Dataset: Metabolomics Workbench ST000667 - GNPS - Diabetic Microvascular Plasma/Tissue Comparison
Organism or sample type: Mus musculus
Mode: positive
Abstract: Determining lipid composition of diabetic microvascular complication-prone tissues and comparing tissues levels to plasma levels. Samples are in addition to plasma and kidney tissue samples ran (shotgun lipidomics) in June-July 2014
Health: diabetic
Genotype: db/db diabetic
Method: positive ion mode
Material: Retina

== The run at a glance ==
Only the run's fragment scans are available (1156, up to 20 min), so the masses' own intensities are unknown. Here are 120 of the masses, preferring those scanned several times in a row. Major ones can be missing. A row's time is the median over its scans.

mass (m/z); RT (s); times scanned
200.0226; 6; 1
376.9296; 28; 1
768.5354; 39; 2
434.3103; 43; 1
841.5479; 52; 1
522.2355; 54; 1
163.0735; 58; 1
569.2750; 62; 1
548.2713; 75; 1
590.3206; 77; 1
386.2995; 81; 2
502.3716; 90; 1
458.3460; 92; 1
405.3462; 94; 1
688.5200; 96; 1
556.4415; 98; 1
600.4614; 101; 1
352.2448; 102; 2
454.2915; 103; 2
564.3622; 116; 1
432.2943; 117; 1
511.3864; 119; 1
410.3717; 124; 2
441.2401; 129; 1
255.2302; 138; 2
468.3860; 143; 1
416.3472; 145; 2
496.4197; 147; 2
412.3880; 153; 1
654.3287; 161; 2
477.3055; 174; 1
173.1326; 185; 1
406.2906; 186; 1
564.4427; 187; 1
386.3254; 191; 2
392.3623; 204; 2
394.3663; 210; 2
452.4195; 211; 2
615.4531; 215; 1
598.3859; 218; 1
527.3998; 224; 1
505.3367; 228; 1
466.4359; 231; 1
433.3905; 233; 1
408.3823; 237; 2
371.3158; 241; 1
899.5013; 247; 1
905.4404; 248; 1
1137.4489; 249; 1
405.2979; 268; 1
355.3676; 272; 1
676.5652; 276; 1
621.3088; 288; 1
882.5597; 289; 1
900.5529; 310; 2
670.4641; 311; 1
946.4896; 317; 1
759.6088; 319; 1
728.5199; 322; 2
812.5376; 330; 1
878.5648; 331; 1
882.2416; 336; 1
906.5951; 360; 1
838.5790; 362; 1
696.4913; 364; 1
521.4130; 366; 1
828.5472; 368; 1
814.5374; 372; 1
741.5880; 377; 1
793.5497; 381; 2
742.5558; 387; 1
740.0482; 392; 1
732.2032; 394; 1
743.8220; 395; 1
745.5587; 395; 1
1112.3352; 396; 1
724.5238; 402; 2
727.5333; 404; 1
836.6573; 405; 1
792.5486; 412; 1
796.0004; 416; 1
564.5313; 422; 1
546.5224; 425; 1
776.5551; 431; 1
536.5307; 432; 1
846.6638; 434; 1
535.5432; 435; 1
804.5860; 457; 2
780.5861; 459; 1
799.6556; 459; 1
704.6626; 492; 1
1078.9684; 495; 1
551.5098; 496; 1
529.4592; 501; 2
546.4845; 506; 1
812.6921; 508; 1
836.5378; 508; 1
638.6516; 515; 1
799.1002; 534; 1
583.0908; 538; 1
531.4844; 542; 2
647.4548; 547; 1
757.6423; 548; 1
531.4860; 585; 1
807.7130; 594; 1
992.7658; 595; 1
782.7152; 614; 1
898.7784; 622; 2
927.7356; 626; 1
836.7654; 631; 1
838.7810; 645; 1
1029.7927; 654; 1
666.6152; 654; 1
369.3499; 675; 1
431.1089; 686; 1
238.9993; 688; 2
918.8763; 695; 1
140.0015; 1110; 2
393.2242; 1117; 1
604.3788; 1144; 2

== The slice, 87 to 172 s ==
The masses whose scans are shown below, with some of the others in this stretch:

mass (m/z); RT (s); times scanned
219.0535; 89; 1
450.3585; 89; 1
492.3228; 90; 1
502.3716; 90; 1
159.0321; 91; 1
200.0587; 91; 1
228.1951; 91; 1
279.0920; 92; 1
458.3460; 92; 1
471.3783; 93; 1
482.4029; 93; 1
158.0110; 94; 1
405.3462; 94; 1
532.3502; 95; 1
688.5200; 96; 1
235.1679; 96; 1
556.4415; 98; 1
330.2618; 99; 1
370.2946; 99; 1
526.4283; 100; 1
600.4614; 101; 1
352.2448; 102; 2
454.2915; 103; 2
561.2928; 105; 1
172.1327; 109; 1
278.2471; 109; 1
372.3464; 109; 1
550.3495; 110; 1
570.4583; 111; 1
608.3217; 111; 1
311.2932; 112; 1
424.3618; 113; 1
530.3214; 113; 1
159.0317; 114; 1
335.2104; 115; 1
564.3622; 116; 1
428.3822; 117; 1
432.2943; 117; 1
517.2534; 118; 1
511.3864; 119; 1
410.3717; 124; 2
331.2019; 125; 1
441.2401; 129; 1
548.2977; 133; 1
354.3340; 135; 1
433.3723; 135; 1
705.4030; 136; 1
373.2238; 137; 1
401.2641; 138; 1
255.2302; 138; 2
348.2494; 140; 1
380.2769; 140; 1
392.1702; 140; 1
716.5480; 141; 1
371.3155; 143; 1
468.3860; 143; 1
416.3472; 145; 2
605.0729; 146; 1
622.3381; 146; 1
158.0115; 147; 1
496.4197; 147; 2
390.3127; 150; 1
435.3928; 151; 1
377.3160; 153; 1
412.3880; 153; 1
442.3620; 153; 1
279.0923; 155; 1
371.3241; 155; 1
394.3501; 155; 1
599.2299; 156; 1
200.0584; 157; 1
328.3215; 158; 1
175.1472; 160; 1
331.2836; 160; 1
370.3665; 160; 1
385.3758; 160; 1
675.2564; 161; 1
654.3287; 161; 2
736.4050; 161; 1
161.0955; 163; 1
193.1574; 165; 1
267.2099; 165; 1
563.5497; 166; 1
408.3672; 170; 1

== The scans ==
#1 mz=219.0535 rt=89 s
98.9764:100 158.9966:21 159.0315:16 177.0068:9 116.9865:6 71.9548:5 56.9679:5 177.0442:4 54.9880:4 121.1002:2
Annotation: Reads as metal adduct ion. Confidence 0.60.

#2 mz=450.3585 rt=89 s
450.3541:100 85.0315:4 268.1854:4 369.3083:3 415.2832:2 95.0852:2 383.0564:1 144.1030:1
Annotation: Small ions: 144.1030 C7H14NO2+, 95.0852 C7H11+. No confident formula. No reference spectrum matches.

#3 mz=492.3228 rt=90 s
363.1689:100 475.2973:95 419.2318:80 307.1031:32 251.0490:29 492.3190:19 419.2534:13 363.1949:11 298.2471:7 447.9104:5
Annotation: Precursor loses NH3 to 475.2973. Candidate ion formulas, none certain: C30H42N3O3+, score 0.14. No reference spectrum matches.

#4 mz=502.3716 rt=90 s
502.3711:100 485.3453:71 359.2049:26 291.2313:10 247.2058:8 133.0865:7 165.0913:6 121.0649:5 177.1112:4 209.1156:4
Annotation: Likely formula C27H48O7 ([M+NH4]+, ion C27H52NO7+). Confidence 0.90. Class: Benzene and substituted derivatives.
Peak formulas, by exact mass:
502.3711: C27H52NO7+ (precursor)
485.3453: C27H49O7+
359.2049: C18H31O7+
247.2058: C17H27O+
165.0913: C10H13O2+
121.0649: C8H9O+
Candidates for C27H48O7 [M+NH4]+, with the chance of each:
CCCCCCC(C)(C)c1ccc(OCCOCCOCCOCCOCCOCCO)cc1, p=0.13
CCCCCCCCCc1ccc(OCCOCCOCCOCCOCCOCCO)cc1, p=0.12
something else, p=0.75

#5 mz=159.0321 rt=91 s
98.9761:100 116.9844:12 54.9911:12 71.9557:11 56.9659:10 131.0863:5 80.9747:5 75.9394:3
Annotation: Reads as inorganic or metal-containing ion. Confidence 0.80.

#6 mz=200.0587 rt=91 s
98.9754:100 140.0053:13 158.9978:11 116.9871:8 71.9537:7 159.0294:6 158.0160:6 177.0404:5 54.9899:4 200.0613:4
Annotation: Reads as calcium adduct ion (CaC7H14NO3+). Confidence 0.58.

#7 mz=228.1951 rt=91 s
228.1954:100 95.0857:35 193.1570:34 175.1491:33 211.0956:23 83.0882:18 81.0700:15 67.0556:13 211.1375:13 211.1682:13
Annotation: The ion is C13H26NO2+. This scan alone may not settle the call.

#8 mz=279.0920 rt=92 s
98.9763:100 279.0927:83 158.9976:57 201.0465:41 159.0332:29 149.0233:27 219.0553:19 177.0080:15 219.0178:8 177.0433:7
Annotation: The ion is C18H16OP+. Much of the strong signal is not assigned to this ion.

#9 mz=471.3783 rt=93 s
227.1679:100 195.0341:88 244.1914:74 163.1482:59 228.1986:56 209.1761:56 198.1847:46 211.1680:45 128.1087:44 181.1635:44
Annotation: Small ions: 163.1482 C12H19+. No confident formula. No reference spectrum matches.

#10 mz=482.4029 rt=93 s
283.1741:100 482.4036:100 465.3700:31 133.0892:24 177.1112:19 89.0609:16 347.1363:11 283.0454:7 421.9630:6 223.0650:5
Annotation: Tentative composition C25H56NO7+. The call may need more than this one scan. Confidence 0.67.
Peak formulas, by exact mass:
482.4036: C25H56NO7+ (precursor)
283.1741: C12H27O7+

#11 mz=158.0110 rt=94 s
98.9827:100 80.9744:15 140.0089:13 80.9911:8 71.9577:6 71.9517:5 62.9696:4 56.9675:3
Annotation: Reads as inorganic or metal-containing ion. Confidence 0.80.

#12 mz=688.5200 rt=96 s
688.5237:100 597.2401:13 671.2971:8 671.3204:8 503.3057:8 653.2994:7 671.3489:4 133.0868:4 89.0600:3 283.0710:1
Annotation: Small ions: 133.0868 C6H13O3+, 89.0600 C4H9O2+. No confident formula. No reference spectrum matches.

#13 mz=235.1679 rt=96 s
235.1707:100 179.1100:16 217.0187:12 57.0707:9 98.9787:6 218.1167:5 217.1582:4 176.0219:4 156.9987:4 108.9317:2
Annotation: The ion is C15H23O2+.

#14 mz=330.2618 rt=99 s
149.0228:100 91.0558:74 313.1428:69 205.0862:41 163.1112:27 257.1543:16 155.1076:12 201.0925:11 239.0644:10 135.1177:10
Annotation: No confident formula. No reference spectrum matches.

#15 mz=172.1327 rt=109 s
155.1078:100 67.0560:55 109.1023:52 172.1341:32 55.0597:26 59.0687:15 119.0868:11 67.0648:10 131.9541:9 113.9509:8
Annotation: The ion is C9H18NO2+. Confidence 0.97.
Peak formulas, by exact mass:
172.1341: C9H18NO2+ (precursor)
155.1078: C9H15O2+
109.1023: C8H13+

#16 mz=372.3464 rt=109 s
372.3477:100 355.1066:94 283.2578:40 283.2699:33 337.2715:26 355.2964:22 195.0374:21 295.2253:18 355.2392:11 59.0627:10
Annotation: Tentative composition C22H46NO3+. This scan alone may not settle the call. Much of the strong signal is not assigned to this ion.

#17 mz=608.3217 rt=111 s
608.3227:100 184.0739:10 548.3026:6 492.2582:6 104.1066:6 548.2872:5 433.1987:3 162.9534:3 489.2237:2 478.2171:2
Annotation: Precursor loses C2H4O2 to 548.3026. Small ions: 104.1066 C5H14NO+. No confident formula. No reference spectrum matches.

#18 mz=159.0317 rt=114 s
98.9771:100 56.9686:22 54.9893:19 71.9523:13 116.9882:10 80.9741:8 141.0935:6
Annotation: Reads as inorganic or metal-containing ion. Confidence 0.80.

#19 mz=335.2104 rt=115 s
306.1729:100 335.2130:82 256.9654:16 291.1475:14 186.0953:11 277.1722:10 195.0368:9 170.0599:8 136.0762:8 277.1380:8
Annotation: Tentative composition C22H27N2O+. Confidence 0.69.
Peak formulas, by exact mass:
335.2130: C22H27N2O+ (precursor)
306.1729: C20H22N2O+•
291.1475: C19H19N2O+
170.0599: C11H8NO+
136.0762: C8H10NO+

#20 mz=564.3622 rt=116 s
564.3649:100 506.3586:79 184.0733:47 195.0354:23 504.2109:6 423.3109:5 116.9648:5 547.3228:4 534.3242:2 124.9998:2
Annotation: Probably PC 20:1, C28H54NO8P, as [M+H]+. Confidence 0.84.
Peak formulas, by exact mass:
564.3649: C28H55NO8P+ (precursor)
506.3586: C26H53NO6P+
423.3109: C25H43O5+
184.0733: C5H15NO4P+

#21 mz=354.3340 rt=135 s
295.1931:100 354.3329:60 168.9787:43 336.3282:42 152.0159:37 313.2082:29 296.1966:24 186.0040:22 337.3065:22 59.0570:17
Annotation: No confident formula. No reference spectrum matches.

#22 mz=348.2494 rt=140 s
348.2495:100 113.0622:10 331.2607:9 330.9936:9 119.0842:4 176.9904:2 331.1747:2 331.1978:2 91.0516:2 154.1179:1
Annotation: Tentative composition C19H35NNaO3+. This ion alone may not settle the call.

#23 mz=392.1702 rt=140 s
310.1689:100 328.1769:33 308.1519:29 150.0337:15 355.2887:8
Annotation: Candidate ion formulas, none certain: C17H30NO7S+, score 0.10. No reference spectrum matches.

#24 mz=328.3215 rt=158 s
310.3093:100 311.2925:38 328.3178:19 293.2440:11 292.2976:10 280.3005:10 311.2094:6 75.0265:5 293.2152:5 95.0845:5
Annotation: Candidate ion formulas, none certain: C20H42NO2+, score 0.85. The first would be C20H41NO2 as [M+H]+. Under C20H42NO2+: assigned product ions: 311.2925 C20H39O2+, 310.3093 C20H40NO+, 280.3005 C19H38N+, 95.0845 C7H11+. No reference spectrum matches.

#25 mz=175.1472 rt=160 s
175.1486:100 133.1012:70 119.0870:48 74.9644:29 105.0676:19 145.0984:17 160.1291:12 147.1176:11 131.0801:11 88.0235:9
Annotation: The ion is C13H19+. This scan alone may not settle the call.

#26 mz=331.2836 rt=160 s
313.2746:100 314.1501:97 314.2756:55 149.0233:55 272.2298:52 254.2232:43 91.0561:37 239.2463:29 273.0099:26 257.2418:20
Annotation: The ion is C19H39O4+. This scan alone may not settle the call. Much of the strong signal is not assigned to this ion.

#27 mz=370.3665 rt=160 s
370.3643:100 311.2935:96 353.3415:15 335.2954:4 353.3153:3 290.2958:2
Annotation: Precursor loses NH3 to 353.3415, C3H9N to 311.2935. Candidate ion formulas, none certain: C23H48NO2+, score 0.93. The first would be C23H47NO2 as [M+H]+. Under C23H48NO2+: peaks explained: 353.3415 C23H45O2+, 311.2935 C20H39O2+. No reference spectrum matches.

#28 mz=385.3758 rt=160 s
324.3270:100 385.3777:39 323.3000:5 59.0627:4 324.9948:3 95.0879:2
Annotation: Candidate ion formulas, none certain: C23H49N2O2+, score 0.36. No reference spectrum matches.

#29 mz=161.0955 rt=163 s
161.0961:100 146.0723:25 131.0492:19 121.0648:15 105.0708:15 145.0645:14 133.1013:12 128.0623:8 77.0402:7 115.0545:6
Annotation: The ion is C11H13O+. Confidence 1.00.
Peak formulas, by exact mass:
161.0961: C11H13O+ (precursor)
146.0723: C10H10O+•
145.0645: C10H9O+
133.1013: C10H13+
131.0492: C9H7O+
128.0623: C10H8+•
121.0648: C8H9O+
115.0545: C9H7+
105.0708: C8H9+

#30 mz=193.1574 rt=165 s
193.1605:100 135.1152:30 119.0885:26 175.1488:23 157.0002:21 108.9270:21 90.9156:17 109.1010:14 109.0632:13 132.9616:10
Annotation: Precursor loses H2O to 175.1488. Small ions: 109.1010 C8H13+. No confident formula. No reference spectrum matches.

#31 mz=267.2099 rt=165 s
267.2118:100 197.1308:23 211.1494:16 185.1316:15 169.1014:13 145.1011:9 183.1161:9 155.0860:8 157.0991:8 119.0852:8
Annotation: The ion is C20H27+. Confidence 1.00.
Peak formulas, by exact mass:
267.2118: C20H27+ (precursor)
211.1494: C16H19+
185.1316: C14H17+
183.1161: C14H15+
169.1014: C13H13+
155.0860: C12H11+
145.1011: C11H13+
119.0852: C9H11+

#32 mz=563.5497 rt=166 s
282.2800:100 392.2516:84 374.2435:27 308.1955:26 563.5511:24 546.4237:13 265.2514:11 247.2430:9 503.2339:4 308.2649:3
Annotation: Tentative composition C36H71N2O2+. This ion alone may not settle the call.

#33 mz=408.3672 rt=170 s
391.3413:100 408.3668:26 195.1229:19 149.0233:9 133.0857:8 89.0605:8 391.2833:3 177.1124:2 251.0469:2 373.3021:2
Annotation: [M+NH4]+ of C22H46O5; a weak lead is 2-[2-[2-(2-tetradecoxyethoxy)ethoxy]ethoxy]ethanol, CCCCCCCCCCCCCCOCCOCCOCCOCCO or something close to it. Confidence 0.61.
Peak formulas, by exact mass:
408.3668: C22H50NO5+ (precursor)
391.3413: C22H47O5+
195.1229: C8H19O5+

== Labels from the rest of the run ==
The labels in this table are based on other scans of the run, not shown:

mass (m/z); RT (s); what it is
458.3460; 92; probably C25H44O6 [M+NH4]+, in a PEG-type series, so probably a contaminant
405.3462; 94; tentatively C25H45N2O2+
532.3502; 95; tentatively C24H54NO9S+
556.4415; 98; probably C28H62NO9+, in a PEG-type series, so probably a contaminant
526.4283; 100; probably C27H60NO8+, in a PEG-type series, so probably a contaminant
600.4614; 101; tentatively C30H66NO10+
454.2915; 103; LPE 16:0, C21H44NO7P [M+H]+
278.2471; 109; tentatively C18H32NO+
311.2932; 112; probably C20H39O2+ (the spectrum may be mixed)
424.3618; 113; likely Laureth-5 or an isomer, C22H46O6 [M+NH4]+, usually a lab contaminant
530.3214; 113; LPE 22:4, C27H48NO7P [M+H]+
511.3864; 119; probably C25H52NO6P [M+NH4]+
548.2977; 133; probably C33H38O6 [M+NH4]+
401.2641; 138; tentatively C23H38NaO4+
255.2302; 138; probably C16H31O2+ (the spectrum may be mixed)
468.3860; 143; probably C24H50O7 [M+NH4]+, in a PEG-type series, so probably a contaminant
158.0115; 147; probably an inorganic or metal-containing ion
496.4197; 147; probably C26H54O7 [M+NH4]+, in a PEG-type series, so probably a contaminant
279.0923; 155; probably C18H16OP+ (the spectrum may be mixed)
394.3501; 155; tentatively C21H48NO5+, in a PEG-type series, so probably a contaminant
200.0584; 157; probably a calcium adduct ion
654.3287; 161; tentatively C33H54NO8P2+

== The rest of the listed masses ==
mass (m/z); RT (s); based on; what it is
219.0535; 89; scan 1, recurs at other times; probably a metal adduct ion (perhaps background, or a peak's tail)
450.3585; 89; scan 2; not assigned
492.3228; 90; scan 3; not assigned
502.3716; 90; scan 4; probably C27H48O7 [M+NH4]+, in a PEG-type series, so probably a contaminant
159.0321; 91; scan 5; probably an inorganic or metal-containing ion
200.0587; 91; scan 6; probably a calcium adduct ion
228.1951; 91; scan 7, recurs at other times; probably C13H26NO2+ (perhaps background, or a peak's tail)
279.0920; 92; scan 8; probably C18H16OP+ (the spectrum may be mixed)
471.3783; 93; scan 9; not assigned
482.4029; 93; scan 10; tentatively C25H56NO7+, in a PEG-type series, so probably a contaminant
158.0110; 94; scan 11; probably an inorganic or metal-containing ion
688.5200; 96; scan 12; not assigned
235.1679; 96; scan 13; probably C15H23O2+
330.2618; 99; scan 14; not assigned
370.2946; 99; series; likely an ethoxylated polymer, one of a series with steps of C2H4O
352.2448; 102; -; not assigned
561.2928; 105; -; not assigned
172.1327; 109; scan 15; C9H18NO2+
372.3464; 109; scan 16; tentatively C22H46NO3+ (the spectrum may be mixed)
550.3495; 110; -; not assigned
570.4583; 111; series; likely an ethoxylated polymer, one of a series with steps of C2H4O
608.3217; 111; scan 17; not assigned
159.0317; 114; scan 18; probably an inorganic or metal-containing ion
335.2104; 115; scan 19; tentatively C22H27N2O+
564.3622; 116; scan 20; likely PC 20:1, C28H54NO8P [M+H]+
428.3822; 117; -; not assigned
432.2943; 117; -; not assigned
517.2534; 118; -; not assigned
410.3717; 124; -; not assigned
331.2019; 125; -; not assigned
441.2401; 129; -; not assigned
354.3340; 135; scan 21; not assigned
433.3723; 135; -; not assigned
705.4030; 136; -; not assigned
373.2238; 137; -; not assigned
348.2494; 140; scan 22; tentatively C19H35NNaO3+
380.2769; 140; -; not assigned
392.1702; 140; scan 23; not assigned
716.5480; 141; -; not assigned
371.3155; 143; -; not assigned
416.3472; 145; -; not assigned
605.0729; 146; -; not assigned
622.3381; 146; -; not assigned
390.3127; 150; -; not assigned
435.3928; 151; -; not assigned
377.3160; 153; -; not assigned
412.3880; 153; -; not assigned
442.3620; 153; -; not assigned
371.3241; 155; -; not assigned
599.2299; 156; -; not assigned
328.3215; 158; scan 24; not assigned
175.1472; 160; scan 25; probably C13H19+
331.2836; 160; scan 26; probably C19H39O4+ (the spectrum may be mixed)
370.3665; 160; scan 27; not assigned
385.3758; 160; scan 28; not assigned
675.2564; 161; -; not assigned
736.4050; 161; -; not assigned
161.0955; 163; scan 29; C11H13O+
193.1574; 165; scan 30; not assigned
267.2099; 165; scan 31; C20H27+
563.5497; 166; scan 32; tentatively C36H71N2O2+
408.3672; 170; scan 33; tentatively 2-[2-[2-(2-tetradecoxyethoxy)ethoxy]ethoxy]ethanol or an isomer, C22H46O5 [M+NH4]+, usually a lab contaminant